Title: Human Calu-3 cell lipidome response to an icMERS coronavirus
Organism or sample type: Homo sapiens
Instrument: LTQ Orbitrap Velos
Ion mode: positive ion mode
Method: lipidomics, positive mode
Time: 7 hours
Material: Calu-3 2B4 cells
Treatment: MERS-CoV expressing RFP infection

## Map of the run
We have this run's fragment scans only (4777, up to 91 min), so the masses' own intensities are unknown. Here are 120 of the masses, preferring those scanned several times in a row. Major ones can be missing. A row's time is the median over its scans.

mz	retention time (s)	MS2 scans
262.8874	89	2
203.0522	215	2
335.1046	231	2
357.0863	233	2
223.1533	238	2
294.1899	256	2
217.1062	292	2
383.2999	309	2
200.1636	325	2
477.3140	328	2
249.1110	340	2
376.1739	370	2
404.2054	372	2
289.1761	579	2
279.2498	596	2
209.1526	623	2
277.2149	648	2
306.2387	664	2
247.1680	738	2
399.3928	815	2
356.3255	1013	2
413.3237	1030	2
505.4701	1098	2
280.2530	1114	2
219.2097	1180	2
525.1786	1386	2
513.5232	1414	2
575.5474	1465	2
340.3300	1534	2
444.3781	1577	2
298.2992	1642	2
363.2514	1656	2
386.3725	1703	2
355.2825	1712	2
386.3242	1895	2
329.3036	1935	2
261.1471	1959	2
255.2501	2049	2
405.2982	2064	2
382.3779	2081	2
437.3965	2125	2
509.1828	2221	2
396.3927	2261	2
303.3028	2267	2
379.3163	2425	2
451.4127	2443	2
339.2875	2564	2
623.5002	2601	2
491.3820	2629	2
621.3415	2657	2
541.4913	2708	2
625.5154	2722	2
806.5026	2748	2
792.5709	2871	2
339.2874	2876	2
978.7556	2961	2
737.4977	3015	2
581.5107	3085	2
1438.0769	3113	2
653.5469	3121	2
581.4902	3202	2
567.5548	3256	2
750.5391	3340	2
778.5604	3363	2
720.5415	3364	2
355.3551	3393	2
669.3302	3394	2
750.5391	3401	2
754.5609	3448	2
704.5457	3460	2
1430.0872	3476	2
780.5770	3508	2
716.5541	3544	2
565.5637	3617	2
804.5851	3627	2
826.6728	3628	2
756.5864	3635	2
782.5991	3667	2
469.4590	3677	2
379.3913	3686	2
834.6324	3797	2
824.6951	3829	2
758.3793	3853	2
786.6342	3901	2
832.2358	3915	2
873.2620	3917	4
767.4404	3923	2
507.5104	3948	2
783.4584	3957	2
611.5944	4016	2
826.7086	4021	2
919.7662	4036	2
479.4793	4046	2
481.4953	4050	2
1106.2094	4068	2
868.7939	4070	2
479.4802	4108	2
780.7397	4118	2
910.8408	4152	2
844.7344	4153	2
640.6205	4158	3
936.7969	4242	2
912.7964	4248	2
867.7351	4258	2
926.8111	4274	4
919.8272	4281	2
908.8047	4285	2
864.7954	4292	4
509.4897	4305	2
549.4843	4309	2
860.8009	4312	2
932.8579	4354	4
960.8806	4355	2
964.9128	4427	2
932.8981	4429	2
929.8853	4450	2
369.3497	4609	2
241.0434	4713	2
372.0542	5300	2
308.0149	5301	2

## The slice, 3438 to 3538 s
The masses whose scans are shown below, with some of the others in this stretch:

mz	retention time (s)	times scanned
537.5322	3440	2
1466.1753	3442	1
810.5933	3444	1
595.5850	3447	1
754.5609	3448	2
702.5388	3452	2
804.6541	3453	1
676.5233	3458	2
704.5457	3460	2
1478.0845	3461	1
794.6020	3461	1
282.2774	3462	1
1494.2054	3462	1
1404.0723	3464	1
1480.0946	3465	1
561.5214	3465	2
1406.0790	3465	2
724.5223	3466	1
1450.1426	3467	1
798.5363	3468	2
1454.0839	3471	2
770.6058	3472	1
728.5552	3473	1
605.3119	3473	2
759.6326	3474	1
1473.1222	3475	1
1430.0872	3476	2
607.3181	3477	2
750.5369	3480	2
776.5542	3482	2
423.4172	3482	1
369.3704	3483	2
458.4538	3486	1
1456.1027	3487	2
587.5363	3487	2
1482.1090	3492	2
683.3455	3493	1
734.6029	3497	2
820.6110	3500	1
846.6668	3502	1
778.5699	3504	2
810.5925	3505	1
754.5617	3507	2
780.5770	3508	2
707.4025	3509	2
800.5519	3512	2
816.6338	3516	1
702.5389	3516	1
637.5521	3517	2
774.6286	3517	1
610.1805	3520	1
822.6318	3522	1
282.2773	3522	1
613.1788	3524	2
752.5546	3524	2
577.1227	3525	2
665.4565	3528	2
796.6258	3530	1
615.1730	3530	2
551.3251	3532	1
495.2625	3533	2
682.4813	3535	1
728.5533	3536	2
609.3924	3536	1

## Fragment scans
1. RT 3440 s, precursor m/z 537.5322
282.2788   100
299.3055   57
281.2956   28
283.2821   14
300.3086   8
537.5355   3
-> Tentatively N-[2-(hexadecanoylamino)ethyl]hexadecanamide, CCCCCCCCCCCCCCCC(=O)NCCNC(=O)CCCCCCCCCCCCCCC or a related isomer (C34H68N2O2, [M+H]+). Likely class: Fatty Acyls.
Peak formulas, by exact mass: 281.2956 = C18H37N2+; 282.2788 = C18H36NO+; 299.3055 = C18H39N2O+; 537.5355 = C34H69N2O2+ (precursor)

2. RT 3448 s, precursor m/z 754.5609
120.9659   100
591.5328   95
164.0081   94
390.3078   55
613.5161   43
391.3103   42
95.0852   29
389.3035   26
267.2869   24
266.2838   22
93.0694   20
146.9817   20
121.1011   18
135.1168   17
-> Fragments with one fitting formula: 135.1168 C10H15+, 121.1011 C9H13+, 95.0852 C7H11+, 93.0694 C7H9+.

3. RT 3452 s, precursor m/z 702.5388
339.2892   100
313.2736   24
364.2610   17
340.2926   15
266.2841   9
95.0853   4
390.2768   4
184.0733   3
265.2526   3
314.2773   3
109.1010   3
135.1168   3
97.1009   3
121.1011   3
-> Ion C39H77NO7P+, likely [M+H]+ of C39H76NO7P; structure open. Likely class: Glycerophospholipids.
Peak formulas, by exact mass: 266.2841 = C18H36N+; 313.2736 = C19H37O3+; 339.2892 = C21H39O3+; 364.2610 = C18H39NO4P+

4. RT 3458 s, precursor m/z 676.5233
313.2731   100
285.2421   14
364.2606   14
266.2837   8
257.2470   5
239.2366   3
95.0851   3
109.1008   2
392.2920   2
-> Ion C37H75NO7P+, likely [M+H]+ of C37H74NO7P; structure open. Likely class: Glycerophospholipids.
Peak formulas, by exact mass: 257.2470 = C16H33O2+; 266.2837 = C18H36N+; 285.2421 = C17H33O3+; 313.2731 = C19H37O3+; 364.2606 = C18H39NO4P+

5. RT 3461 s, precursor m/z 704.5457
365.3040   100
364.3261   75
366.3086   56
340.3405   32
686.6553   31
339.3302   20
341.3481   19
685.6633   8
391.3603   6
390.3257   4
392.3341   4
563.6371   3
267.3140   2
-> Best ion formula, uncertain: C39H77NO7P+. What was isolated is the M+2 isotope of that ion.

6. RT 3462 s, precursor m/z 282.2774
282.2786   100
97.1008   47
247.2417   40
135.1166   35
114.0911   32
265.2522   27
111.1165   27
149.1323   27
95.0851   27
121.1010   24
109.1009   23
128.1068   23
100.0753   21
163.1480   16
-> Lipid FA 18:1 amide (C18H35NO, [M+H]+), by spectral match. Compound class: fatty acid amide.
Peak formulas, by exact mass: 95.0851 = C7H11+ loss of C11H25NO; 97.1008 = C7H13+ loss of C11H23NO; 100.0753 = C5H10NO+ loss of C13H26; 109.1009 = C8H13+ loss of C10H23NO; 111.1165 = C8H15+ loss of C10H21NO; 114.0911 = C6H12NO+ loss of C12H24; 121.1010 = C9H13+; 128.1068 = C7H14NO+ loss of C11H22; 135.1166 = C10H15+; 149.1323 = C11H17+; 247.2417 = C18H31+ loss of H2O + NH3; 265.2522 = C18H33O+ loss of NH3; 282.2786 = C18H36NO+ (precursor)

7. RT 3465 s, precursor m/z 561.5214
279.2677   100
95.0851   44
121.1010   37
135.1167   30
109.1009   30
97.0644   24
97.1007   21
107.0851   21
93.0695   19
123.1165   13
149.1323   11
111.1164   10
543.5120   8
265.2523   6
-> Best ion formula, uncertain: C37H69O3+.
Peak formulas, by exact mass: 93.0695 = C7H9+; 95.0851 = C7H11+; 97.0644 = C6H9O+; 97.1007 = C7H13+; 107.0851 = C8H11+; 109.1009 = C8H13+; 111.1164 = C8H15+; 121.1010 = C9H13+; 123.1165 = C9H15+; 135.1167 = C10H15+; 149.1323 = C11H17+; 265.2523 = C18H33O+; 279.2677 = C19H35O+; 543.5120 = C37H67O2+ loss of H2O

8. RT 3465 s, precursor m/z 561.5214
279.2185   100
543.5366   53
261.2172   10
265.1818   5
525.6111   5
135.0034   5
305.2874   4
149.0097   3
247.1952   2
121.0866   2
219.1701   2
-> Best ion formula, uncertain: C37H69O3+. A better scan would help confirm this. Much of the strong signal is not assigned to this ion.

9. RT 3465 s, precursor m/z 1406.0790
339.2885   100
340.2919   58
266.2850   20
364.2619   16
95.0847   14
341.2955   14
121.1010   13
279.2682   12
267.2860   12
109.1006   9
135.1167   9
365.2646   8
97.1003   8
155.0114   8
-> Fragments with one fitting formula: 135.1167 C10H15+, 121.1010 C9H13+, 109.1006 C8H13+.

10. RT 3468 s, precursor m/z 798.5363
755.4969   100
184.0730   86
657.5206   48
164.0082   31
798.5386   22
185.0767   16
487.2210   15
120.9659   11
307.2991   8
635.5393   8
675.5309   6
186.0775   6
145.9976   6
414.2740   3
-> Ion formula C45H78NNaO7P+; adduct and structure open. Likely class: Glycerophospholipids.
Peak formulas, by exact mass: 145.9976 = C2H6NNaO3P+; 164.0082 = C2H8NNaO4P+; 307.2991 = C21H39O+; 487.2210 = C25H37NaO6P+; 635.5393 = C43H71O3+ loss of C2H7NNaO4P; 657.5206 = C43H70NaO3+ loss of C2H8NO4P; 755.4969 = C43H73NaO7P+ loss of C2H5N; 798.5386 = C45H78NNaO7P+ (precursor)

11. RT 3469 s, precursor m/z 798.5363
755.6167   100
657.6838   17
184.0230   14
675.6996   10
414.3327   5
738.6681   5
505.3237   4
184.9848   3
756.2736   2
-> Ion formula C45H78NNaO7P+; adduct and structure open. A better scan would help confirm this. Much of the strong signal is not assigned to this ion.

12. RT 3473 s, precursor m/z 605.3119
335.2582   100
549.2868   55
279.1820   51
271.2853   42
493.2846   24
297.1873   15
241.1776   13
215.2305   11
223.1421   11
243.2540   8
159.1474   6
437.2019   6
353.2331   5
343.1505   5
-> Ion formula C33H51O6P2+; adduct and structure open. A better scan would help confirm this.

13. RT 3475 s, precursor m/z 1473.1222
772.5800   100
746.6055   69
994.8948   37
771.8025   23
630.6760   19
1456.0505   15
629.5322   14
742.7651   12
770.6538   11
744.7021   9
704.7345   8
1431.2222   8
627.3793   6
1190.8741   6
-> Best ion formula, uncertain: C82H160N3O14P2+. Another ion of the same compound would help confirm this. Much of the strong signal is not assigned to this ion.

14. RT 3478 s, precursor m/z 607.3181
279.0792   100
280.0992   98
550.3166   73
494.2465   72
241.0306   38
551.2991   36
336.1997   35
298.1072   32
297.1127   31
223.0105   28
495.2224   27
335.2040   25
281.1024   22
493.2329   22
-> Best ion formula, uncertain: C33H51O6P2+. What was isolated is the M+2 isotope of that ion.

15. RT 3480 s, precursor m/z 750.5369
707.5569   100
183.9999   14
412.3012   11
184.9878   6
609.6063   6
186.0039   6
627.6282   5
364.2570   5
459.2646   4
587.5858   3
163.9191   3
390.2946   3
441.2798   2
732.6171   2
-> Best ion formula, uncertain: C41H78NNaO7P+. A better scan would help confirm this. Much of the strong signal is not assigned to this ion.

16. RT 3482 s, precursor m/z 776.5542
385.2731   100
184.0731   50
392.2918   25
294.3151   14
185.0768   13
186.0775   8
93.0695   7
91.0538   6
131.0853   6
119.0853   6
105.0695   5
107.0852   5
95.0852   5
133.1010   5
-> Ion formula C45H79NO7P+; adduct and structure open. Likely class: Glycerophospholipids.
Peak formulas, by exact mass: 91.0538 = C7H7+; 93.0695 = C7H9+; 95.0852 = C7H11+; 105.0695 = C8H9+; 107.0852 = C8H11+; 119.0853 = C9H11+; 131.0853 = C10H11+; 133.1010 = C10H13+; 184.0731 = C5H15NO4P+; 294.3151 = C20H40N+; 385.2731 = C25H37O3+; 392.2918 = C20H43NO4P+

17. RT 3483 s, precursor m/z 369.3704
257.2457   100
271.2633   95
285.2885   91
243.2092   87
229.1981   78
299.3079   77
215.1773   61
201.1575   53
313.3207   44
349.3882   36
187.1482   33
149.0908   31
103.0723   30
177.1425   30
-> Best ion formula, uncertain: C24H49O2+. Much of the strong signal is not assigned to this ion.

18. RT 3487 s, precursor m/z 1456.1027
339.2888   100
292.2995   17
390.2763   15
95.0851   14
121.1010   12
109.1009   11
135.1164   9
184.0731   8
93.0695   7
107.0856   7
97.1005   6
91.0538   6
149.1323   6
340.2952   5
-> Likely the lipid PE O-36:3 (C41H78NO7P, [2M+H]+). Another ion of the same compound would help confirm this.
Peak formulas, by exact mass: 91.0538 = C7H7+; 93.0695 = C7H9+; 95.0851 = C7H11+; 97.1005 = C7H13+; 107.0856 = C8H11+; 109.1009 = C8H13+; 121.1010 = C9H13+; 135.1164 = C10H15+; 149.1323 = C11H17+; 184.0731 = C5H15NO4P+; 292.2995 = C20H38N+; 339.2888 = C21H39O3+; 390.2763 = C20H41NO4P+

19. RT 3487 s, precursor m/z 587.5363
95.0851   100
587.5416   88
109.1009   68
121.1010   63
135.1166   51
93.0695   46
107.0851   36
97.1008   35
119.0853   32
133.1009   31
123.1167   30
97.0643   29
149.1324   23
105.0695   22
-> Best ion formula, uncertain: C39H71O3+.
Peak formulas, by exact mass: 93.0695 = C7H9+; 95.0851 = C7H11+; 97.0643 = C6H9O+; 97.1008 = C7H13+; 105.0695 = C8H9+; 107.0851 = C8H11+; 109.1009 = C8H13+; 119.0853 = C9H11+; 121.1010 = C9H13+; 123.1167 = C9H15+; 133.1009 = C10H13+; 135.1166 = C10H15+; 149.1324 = C11H17+; 587.5416 = C39H71O3+ (precursor)

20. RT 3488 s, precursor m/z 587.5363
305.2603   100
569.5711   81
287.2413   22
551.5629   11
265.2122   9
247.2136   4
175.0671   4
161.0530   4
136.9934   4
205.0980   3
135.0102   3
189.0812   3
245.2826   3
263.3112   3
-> Best ion formula, uncertain: C39H71O3+. A better scan would help confirm this. Much of the strong signal is not assigned to this ion.

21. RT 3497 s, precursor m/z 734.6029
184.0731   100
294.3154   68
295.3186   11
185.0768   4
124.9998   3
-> [M+H]+ of PC O-33:0, C41H84NO7P (rule-based lipid annotation).
Peak formulas, by exact mass: 184.0731 = C5H15NO4P+; 294.3154 = C20H40N+

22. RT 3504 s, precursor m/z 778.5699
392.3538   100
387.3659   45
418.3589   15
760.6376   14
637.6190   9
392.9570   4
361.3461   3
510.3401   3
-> Ion formula C45H81NO7P+; adduct and structure open. A better scan would help confirm this.

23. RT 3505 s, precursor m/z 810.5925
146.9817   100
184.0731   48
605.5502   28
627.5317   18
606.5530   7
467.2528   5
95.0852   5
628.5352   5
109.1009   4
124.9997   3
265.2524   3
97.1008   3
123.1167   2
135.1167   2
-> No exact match. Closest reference: PC 34:1 ([M+Na]+ 782.5670), shifted by +28.0313 (+C2H4). Likely C44H86NO8P, observed as [M+Na]+. Suggests C2H4 more (chain two carbons longer, or two methyls). The scaffold is a hypothesis.
Peak formulas, by exact mass: 95.0852 = C7H11+; 97.1008 = C7H13+; 109.1009 = C8H13+; 123.1167 = C9H15+; 135.1167 = C10H15+; 146.9817 = C2H5NaO4P+; 265.2524 = C18H33O+; 467.2528 = C23H41NaO6P+; 605.5502 = C39H73O4+

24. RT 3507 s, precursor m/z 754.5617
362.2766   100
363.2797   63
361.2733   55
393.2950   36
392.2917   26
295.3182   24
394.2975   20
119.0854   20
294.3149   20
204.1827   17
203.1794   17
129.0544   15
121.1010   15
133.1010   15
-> Fragments with one fitting formula: 133.1010 C10H13+, 129.0544 C6H9O3+, 121.1010 C9H13+, 119.0854 C9H11+.

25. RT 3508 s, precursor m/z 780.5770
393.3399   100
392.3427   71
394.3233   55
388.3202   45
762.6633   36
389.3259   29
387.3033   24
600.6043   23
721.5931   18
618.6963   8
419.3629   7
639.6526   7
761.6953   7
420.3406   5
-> Best ion formula, uncertain: C45H81NO7P+. What was isolated is the M+2 isotope of that ion.

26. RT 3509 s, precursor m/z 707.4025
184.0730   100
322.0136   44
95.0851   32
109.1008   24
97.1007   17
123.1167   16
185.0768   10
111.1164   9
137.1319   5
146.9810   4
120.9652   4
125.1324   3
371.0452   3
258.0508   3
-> Fragments with one fitting formula: 123.1167 C9H15+, 111.1164 C8H15+, 109.1008 C8H13+, 97.1007 C7H13+, 95.0851 C7H11+.

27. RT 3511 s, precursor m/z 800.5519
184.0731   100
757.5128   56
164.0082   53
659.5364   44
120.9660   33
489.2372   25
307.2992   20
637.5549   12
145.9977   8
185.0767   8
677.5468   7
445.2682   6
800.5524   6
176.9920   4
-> Best ion formula, uncertain: C45H80NNaO7P+. Likely class: Glycerophospholipids.
Peak formulas, by exact mass: 145.9977 = C2H6NNaO3P+; 164.0082 = C2H8NNaO4P+; 176.9920 = C3H7NaO5P+; 307.2992 = C21H39O+; 445.2682 = C21H43NaO6P+; 489.2372 = C25H39NaO6P+; 637.5549 = C43H73O3+ loss of C2H7NNaO4P; 659.5364 = C43H72NaO3+ loss of C2H8NO4P; 757.5128 = C43H75NaO7P+ loss of C2H5N; 800.5524 = C45H80NNaO7P+ (precursor)

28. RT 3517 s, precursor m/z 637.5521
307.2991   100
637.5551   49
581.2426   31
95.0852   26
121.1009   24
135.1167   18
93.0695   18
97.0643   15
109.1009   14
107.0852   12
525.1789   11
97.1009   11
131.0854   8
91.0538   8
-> Best ion formula, uncertain: C43H73O3+.
Peak formulas, by exact mass: 91.0538 = C7H7+; 93.0695 = C7H9+; 95.0852 = C7H11+; 97.0643 = C6H9O+; 97.1009 = C7H13+; 107.0852 = C8H11+; 109.1009 = C8H13+; 121.1009 = C9H13+; 131.0854 = C10H11+; 135.1167 = C10H15+; 307.2991 = C21H39O+; 637.5551 = C43H73O3+ (precursor)

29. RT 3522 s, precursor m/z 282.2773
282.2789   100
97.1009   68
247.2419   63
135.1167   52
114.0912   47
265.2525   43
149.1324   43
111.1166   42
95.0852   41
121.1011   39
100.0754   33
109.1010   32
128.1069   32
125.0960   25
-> FA 18:1 amide, C18H35NO, [M+H]+ (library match). Class: fatty acid amide.
Peak formulas, by exact mass: 95.0852 = C7H11+ loss of C11H25NO; 97.1009 = C7H13+ loss of C11H23NO; 100.0754 = C5H10NO+ loss of C13H26; 109.1010 = C8H13+ loss of C10H23NO; 111.1166 = C8H15+ loss of C10H21NO; 114.0912 = C6H12NO+ loss of C12H24; 121.1011 = C9H13+; 125.0960 = C8H13O+ loss of C10H23N; 128.1069 = C7H14NO+ loss of C11H22; 135.1167 = C10H15+; 149.1324 = C11H17+; 247.2419 = C18H31+ loss of H2O + NH3; 265.2525 = C18H33O+ loss of NH3; 282.2789 = C18H36NO+ (precursor)

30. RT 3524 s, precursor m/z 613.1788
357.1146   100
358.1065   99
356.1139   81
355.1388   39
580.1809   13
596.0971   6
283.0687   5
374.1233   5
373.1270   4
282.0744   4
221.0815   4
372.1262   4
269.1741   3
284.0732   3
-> Ranked ion formulas (unconfirmed): C33H29N2O10+, score 0.11.

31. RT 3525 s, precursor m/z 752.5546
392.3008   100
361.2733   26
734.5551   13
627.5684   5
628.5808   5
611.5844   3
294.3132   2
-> Ion formula C43H79NO7P+; adduct and structure open.

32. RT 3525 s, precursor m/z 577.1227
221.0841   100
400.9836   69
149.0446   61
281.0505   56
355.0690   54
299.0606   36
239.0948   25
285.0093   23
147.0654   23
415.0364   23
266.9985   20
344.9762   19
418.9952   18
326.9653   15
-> No confident match or formula.

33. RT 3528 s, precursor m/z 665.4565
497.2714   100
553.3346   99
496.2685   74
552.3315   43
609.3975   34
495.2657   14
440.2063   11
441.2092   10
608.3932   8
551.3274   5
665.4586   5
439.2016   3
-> Best ion formula, uncertain: C42H64O4P+. What was isolated is the M+2 isotope of that ion.

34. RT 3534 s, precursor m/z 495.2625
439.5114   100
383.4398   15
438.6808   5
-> Ion formula C30H40O4P+; adduct and structure open. A better scan would help confirm this. Much of the strong signal is not assigned to this ion.

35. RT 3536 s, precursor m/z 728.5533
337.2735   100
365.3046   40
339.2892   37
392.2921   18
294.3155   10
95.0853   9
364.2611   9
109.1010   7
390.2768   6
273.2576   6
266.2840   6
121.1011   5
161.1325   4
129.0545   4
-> Ion C41H79NO7P+, likely [M+H]+ of C41H78NO7P; structure open. Likely class: Glycerophospholipids.
Peak formulas, by exact mass: 95.0853 = C7H11+; 109.1010 = C8H13+; 121.1011 = C9H13+; 129.0545 = C6H9O3+; 161.1325 = C12H17+; 266.2840 = C18H36N+; 273.2576 = C20H33+; 294.3155 = C20H40N+; 337.2735 = C21H37O3+; 339.2892 = C21H39O3+; 364.2611 = C18H39NO4P+; 365.3046 = C23H41O3+; 390.2768 = C20H41NO4P+; 392.2921 = C20H43NO4P+

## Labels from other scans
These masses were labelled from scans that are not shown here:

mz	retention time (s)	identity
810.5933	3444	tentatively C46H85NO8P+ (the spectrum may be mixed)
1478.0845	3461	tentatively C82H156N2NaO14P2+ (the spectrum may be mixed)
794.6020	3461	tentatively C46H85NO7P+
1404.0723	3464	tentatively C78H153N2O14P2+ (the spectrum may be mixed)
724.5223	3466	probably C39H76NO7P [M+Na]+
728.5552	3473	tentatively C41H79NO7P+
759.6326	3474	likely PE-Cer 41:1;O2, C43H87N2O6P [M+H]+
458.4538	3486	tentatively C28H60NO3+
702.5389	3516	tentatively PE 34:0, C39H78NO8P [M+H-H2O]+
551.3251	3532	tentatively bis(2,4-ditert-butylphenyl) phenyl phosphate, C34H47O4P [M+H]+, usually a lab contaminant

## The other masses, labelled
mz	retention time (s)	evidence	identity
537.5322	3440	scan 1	tentatively N-[2-(hexadecanoylamino)ethyl]hexadecanamide or an isomer, C34H68N2O2 [M+H]+, usually a lab contaminant
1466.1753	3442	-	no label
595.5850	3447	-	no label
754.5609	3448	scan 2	no label
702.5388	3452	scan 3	probably C39H76NO7P [M+H]+
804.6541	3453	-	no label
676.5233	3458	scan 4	probably C37H74NO7P [M+H]+
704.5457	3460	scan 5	perhaps an isotope peak of C39H77NO7P+
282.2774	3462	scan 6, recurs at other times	putatively FA 18:1 amide, C18H35NO [M+H]+, usually a lab contaminant (perhaps background, or a peak's tail)
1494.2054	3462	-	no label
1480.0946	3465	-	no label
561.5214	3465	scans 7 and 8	tentatively C37H69O3+
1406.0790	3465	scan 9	no label
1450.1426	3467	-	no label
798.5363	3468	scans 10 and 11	C45H78NNaO7P+
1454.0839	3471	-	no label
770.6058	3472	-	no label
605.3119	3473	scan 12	probably C33H51O6P2+
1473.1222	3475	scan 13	tentatively C82H160N3O14P2+ (the spectrum may be mixed)
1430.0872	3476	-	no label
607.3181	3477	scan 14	perhaps an isotope peak of C33H51O6P2+
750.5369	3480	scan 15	tentatively C41H78NNaO7P+ (the spectrum may be mixed)
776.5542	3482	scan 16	C45H79NO7P+
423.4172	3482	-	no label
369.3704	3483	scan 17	tentatively C24H49O2+ (the spectrum may be mixed)
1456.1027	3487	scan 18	likely PE O-36:3, C41H78NO7P [2M+H]+
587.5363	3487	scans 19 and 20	tentatively C39H71O3+
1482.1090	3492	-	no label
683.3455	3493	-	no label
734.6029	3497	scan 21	PC O-33:0, C41H84NO7P [M+H]+
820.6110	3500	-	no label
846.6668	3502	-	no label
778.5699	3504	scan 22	probably C45H81NO7P+
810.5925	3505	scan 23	probably C44H86NO8P [M+Na]+
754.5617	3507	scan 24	no label
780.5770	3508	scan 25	perhaps an isotope peak of C45H81NO7P+
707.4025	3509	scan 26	no label
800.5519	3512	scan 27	tentatively C45H80NNaO7P+
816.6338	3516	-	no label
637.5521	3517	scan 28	tentatively C43H73O3+
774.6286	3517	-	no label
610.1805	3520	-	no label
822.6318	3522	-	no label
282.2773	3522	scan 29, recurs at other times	putatively FA 18:1 amide, C18H35NO [M+H]+, usually a lab contaminant (perhaps background, or a peak's tail)
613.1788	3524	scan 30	no label
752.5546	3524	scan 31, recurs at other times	probably C43H79NO7P+ (perhaps background, or a peak's tail)
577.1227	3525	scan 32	no label
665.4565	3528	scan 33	perhaps an isotope peak of C42H64O4P+
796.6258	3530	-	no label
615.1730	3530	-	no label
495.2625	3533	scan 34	probably C30H40O4P+ (the spectrum may be mixed)
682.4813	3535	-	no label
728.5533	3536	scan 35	probably C41H78NO7P [M+H]+
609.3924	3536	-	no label